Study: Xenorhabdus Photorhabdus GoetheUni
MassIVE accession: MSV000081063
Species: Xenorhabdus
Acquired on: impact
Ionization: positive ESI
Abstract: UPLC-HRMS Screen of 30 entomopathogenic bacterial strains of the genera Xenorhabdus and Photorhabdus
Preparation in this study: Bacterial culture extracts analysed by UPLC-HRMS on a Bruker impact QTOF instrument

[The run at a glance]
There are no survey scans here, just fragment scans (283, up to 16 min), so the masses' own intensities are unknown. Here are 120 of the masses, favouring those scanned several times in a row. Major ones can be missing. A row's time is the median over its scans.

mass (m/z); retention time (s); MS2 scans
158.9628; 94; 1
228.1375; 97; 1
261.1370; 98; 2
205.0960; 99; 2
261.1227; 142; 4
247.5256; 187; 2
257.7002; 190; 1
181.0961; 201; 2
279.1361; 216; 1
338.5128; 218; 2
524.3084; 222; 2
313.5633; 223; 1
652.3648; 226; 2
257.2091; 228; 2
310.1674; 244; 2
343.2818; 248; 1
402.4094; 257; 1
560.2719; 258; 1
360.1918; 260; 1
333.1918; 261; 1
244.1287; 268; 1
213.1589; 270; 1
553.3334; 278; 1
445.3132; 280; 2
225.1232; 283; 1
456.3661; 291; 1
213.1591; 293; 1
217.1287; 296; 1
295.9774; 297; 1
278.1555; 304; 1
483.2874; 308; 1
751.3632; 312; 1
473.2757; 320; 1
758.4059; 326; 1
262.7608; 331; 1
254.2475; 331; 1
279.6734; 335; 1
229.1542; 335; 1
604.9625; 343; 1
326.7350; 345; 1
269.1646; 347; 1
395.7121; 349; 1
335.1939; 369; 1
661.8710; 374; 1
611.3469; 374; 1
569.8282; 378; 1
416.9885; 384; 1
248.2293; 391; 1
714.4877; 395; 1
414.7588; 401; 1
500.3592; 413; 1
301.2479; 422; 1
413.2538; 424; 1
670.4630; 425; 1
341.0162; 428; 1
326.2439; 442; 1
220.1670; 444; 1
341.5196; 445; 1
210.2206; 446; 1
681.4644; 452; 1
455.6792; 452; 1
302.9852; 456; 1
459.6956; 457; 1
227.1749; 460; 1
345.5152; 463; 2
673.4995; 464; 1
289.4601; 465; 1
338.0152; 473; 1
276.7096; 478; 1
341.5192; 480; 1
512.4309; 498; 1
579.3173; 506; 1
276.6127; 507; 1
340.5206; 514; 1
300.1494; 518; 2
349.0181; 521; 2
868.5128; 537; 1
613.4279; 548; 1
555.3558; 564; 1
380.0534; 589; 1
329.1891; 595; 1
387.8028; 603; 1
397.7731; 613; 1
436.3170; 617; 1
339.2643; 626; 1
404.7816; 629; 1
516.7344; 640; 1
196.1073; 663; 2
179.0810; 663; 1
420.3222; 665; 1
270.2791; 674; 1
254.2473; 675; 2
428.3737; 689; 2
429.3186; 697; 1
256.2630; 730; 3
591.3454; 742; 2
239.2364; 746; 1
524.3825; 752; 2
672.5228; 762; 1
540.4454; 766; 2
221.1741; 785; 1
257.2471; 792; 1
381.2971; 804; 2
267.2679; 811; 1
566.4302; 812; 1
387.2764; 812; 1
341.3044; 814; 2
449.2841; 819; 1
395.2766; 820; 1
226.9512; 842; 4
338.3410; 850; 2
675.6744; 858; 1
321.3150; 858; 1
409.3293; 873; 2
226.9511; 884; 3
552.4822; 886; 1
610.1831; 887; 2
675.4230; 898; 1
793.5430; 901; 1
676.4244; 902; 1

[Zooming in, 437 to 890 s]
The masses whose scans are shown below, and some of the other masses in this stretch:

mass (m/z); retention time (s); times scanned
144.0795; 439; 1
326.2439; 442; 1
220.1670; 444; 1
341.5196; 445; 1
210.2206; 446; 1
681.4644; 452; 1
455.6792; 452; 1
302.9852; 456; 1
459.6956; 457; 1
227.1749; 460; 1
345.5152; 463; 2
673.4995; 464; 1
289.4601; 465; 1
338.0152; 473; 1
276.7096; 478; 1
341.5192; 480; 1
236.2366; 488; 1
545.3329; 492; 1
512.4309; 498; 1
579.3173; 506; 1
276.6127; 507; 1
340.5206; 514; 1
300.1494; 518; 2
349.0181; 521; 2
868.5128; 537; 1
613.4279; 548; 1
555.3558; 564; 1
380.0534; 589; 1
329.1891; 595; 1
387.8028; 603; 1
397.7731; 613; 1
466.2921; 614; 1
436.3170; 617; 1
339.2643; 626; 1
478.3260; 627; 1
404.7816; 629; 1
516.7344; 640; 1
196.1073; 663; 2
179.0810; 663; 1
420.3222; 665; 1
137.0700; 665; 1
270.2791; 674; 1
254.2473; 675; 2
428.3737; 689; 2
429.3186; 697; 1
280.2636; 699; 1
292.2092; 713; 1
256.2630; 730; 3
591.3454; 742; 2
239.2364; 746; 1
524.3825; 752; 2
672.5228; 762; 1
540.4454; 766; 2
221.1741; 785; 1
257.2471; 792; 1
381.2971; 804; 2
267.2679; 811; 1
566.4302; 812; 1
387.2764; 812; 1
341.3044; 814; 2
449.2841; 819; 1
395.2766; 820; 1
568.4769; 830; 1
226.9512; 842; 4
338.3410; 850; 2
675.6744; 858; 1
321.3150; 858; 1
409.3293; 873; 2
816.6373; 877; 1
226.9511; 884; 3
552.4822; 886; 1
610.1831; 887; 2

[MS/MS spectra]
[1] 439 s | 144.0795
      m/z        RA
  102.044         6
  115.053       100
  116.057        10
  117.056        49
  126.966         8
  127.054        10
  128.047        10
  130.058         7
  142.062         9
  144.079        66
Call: The ion is C10H10N+.
Peaks:
  115.053 C9H7+ loss of CH3N
  127.054 C10H7+ loss of NH3
  128.047 C9H6N+ loss of CH4
  144.079 C10H10N+ (precursor)

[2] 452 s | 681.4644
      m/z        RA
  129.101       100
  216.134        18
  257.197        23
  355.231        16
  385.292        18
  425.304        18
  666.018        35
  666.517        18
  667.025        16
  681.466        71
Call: Ion C36H62N6NaO5+, likely [M+Na]+ of C36H62N6O5; structure open. Another ion of the same compound would help confirm this.

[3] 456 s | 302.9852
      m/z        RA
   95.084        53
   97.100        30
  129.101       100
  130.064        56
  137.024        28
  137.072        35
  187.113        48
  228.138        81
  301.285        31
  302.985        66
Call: Low-mass fragments fit 97.100 C7H13+.

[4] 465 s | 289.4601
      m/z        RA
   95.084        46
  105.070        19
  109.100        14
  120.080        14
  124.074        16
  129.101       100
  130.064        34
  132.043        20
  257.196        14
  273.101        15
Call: No annotation.

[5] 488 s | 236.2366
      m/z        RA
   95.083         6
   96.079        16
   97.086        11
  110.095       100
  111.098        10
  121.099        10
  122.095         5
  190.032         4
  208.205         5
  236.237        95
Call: Ion C16H30N+, likely [M+H]+ of C16H29N; structure open.
Peaks:
  95.083 C7H11+
  96.079 C6H10N+
  110.095 C7H12N+
  121.099 C9H13+
  122.095 C8H12N+
  208.205 C14H26N+ loss of C2H4
  236.237 C16H30N+ (precursor)

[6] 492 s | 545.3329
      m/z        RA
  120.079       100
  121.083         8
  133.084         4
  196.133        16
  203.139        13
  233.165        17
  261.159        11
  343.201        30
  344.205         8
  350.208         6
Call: Tentative composition C27H46N4NaO6+. Another ion of the same compound would help confirm this.
Peaks:
  120.079 C8H10N+
  196.133 C11H18NO2+
  233.165 C14H21N2O+
  350.208 C21H29NNaO2+

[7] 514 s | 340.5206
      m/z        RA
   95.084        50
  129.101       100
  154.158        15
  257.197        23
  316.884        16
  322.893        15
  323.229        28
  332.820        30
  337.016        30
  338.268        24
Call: No confident match or formula.

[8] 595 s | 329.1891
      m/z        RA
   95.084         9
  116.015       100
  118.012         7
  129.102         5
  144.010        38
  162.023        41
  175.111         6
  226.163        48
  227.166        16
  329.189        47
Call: Candidate ion formulas, none certain: C16H29N2O3S+ 0.51. Top candidate: [M+H]+ of C16H28N2O3S. Assuming C16H29N2O3S+: peaks explained: 226.163 C13H24NS+, 175.111 C12H15O+, 144.010 C5H6NO2S+, 116.015 C4H6NOS+, 95.084 C7H11+.

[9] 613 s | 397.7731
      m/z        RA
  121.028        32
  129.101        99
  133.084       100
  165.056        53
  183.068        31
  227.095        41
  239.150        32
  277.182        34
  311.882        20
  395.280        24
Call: No confident match or formula.

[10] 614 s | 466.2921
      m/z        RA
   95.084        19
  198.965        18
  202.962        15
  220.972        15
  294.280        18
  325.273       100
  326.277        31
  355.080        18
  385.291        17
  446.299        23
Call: [M+H]+ of LPE 17:1, C22H44NO7P (rule-based lipid annotation).
Peaks:
  95.084 C7H11+
  325.273 C20H37O3+

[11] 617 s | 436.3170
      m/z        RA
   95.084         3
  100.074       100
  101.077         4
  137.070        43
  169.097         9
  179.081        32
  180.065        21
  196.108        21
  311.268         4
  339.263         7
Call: Candidate ion formulas, none certain: C22H47NO5P+ 0.15.

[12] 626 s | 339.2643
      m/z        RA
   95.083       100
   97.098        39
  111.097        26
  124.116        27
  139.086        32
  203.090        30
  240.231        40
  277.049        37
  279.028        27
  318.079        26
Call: Not annotated.

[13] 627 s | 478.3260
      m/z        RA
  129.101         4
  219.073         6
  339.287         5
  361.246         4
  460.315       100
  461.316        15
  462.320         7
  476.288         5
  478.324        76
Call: Losses from the precursor: H2O to 460.315. Candidate ion formulas, none certain: C26H44N3O5+ 0.60. Top candidate: [M+H]+ of C26H43N3O5. Assuming C26H44N3O5+: assigned product ions: 460.315 C26H42N3O4+, 361.246 C21H33N2O3+, 339.287 C21H39O3+, 219.073 C11H11N2O3+.

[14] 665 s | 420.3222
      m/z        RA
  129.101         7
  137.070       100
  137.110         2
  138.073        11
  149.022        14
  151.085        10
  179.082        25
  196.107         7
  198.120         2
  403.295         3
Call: Candidate ion formulas, none certain: C24H42N3O3+ 0.46.

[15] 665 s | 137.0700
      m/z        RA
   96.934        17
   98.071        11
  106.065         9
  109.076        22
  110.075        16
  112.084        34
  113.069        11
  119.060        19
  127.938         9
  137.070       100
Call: Tentative composition C7H9N2O+.

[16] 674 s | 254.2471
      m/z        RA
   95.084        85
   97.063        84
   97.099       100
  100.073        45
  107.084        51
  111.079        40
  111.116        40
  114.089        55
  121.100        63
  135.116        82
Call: The ion is C16H32NO+.
Peaks:
  95.084 C7H11+
  97.063 C6H9O+
  97.099 C7H13+
  100.073 C5H10NO+
  107.084 C8H11+
  111.079 C7H11O+
  111.116 C8H15+
  114.089 C6H12NO+
  121.100 C9H13+
  135.116 C10H15+

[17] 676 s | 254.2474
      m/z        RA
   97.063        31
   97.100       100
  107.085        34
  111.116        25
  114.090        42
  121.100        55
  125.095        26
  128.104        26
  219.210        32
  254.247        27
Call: Probably FA 16:1 amide, C16H31NO, as [M+H]+.
Peaks:
  97.063 C6H9O+
  97.100 C7H13+
  107.085 C8H11+
  111.116 C8H15+
  114.090 C6H12NO+
  121.100 C9H13+
  125.095 C8H13O+
  219.210 C16H27+ loss of H2O + NH3
  254.247 C16H32NO+ (precursor)

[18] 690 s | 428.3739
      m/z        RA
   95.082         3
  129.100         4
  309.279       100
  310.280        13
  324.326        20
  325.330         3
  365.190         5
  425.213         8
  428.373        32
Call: Tentative composition C25H50NO4+. This scan alone may not settle the call.
Peaks:
  309.279 C20H37O2+
  324.326 C21H42NO+
  428.373 C25H50NO4+ (precursor)
Candidates for C25H50NO4 [M]+, with the chance of each:
  CCCCCCCCC=CCCCCCCCC(=O)OCC[N+](C)(CCO)CCO, p=42%
  something else, p=58%

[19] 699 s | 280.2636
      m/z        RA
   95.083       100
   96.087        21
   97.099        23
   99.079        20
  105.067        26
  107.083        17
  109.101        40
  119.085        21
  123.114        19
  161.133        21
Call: Tentative composition C18H34NO+.
Peaks:
  95.083 C7H11+
  97.099 C7H13+
  99.079 C6H11O+
  107.083 C8H11+
  109.101 C8H13+
  119.085 C9H11+
  123.114 C9H15+

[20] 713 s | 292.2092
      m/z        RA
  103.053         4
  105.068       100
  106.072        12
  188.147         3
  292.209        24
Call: Candidate ion formulas, none certain: C14H30NO5+ 0.44; C18H30NS+ 0.13.

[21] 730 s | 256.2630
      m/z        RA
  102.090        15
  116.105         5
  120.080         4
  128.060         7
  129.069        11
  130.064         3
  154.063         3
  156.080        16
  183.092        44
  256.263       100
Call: Tentative composition C16H34NO+. This scan alone may not settle the call.

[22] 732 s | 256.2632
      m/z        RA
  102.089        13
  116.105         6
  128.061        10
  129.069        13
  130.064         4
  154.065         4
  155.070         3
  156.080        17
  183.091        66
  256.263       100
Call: Tentative composition C16H34NO+. This scan alone may not settle the call.

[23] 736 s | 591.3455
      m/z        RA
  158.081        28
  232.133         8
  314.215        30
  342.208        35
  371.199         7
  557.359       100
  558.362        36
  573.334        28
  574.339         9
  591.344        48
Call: Losses from the precursor: H2O to 573.334, H2S to 557.359. Candidate ion formulas, none certain: C32H51N2O6S+ 0.14.

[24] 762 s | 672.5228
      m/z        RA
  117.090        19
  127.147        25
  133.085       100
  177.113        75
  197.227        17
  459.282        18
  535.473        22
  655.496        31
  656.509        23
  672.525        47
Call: Tentative composition C34H74NO11+.
Peaks:
  117.090 C6H13O2+
  127.147 C9H19+
  133.085 C6H13O3+
  655.496 C34H71O11+ loss of NH3
  672.525 C34H74NO11+ (precursor)

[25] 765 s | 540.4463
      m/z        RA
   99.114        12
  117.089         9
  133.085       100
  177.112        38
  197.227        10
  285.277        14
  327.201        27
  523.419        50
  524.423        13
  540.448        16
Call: Losses from the precursor: NH3 to 523.419. Low-mass fragments fit 99.114 C7H15+.

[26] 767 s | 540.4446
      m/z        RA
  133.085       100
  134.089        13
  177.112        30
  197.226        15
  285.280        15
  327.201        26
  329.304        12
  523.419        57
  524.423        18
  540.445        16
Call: Losses from the precursor: NH3 to 523.419.

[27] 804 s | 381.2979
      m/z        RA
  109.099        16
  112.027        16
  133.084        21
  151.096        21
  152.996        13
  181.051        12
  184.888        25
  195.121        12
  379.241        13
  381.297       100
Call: Tentative composition C21H42NaO4+. Another ion of the same compound would help confirm this.

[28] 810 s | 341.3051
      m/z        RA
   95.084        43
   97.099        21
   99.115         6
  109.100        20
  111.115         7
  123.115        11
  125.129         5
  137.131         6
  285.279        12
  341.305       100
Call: Probably MG 18:0, C21H42O4, as [M+H-H2O]+.
Peaks:
  95.084 C7H11+
  97.099 C7H13+
  99.115 C7H15+
  109.100 C8H13+
  111.115 C8H15+
  123.115 C9H15+
  137.131 C10H17+
  285.279 C18H37O2+ loss of C3H4O
  341.305 C21H41O3+ (precursor)

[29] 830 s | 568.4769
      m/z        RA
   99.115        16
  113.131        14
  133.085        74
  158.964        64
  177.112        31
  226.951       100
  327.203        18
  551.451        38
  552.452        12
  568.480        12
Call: Ion C30H66NO8+, likely [M+NH4]+ of C30H62O8; structure open.

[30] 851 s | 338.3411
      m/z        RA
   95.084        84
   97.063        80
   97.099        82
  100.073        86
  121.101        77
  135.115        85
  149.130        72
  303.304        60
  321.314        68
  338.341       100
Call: Ion C22H44NO+, likely [M+H]+ of C22H43NO; structure open.
Peaks:
  95.084 C7H11+
  97.063 C6H9O+
  97.099 C7H13+
  100.073 C5H10NO+
  121.101 C9H13+
  135.115 C10H15+
  149.130 C11H17+
  303.304 C22H39+ loss of H2O + NH3
  321.314 C22H41O+ loss of NH3
  338.341 C22H44NO+ (precursor)

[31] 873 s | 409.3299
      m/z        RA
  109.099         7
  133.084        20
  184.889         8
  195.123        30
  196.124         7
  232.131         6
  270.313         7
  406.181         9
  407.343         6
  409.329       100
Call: Tentative composition C23H46NaO4+. Another ion of the same compound would help confirm this.

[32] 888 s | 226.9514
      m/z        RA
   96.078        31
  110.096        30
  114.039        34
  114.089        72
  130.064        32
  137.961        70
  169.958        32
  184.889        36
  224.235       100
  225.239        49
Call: Unknown.

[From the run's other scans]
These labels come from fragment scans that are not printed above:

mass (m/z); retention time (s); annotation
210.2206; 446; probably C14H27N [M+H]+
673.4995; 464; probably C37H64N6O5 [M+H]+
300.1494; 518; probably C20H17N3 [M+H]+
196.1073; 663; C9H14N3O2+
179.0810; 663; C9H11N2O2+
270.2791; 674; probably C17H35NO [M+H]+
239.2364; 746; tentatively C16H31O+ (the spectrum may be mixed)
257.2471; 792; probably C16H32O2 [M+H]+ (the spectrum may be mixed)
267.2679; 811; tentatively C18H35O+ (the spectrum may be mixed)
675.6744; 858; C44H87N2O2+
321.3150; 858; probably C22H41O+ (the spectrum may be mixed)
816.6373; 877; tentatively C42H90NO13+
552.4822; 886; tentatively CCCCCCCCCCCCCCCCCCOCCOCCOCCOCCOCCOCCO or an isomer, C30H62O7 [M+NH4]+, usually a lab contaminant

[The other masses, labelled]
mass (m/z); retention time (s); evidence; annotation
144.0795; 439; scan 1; C10H10N+
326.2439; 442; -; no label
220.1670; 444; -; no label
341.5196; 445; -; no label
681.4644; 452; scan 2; probably C36H62N6O5 [M+Na]+
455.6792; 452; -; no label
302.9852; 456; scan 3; no label
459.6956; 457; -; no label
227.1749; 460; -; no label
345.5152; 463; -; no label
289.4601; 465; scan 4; no label
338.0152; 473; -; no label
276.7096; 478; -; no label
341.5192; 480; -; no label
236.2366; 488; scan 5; probably C16H29N [M+H]+
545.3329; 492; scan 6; tentatively C27H46N4NaO6+
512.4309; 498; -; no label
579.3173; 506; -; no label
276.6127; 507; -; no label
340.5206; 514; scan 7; no label
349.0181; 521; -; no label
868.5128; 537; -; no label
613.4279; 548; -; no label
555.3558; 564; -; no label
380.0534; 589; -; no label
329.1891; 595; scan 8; no label
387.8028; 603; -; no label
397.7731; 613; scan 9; no label
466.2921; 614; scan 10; LPE 17:1, C22H44NO7P [M+H]+
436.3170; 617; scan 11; no label
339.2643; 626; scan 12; no label
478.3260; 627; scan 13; no label
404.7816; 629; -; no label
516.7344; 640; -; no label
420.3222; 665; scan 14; no label
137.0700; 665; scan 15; tentatively C7H9N2O+
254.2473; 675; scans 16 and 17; likely FA 16:1 amide, C16H31NO [M+H]+
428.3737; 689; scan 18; tentatively C25H50NO4+
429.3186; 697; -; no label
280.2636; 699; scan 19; tentatively C18H34NO+
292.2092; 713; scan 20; no label
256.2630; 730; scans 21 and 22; tentatively C16H34NO+
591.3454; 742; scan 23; no label
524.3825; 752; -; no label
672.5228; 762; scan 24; tentatively C34H74NO11+
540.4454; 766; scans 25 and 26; no label
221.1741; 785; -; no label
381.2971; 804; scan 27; tentatively C21H42NaO4+
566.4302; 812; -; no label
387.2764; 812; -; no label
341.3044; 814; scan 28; likely MG 18:0, C21H42O4 [M+H-H2O]+
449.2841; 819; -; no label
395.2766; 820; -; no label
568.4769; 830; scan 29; probably C30H62O8 [M+NH4]+
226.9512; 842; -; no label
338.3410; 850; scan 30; probably C22H43NO [M+H]+
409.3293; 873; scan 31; tentatively C23H46NaO4+
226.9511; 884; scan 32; no label
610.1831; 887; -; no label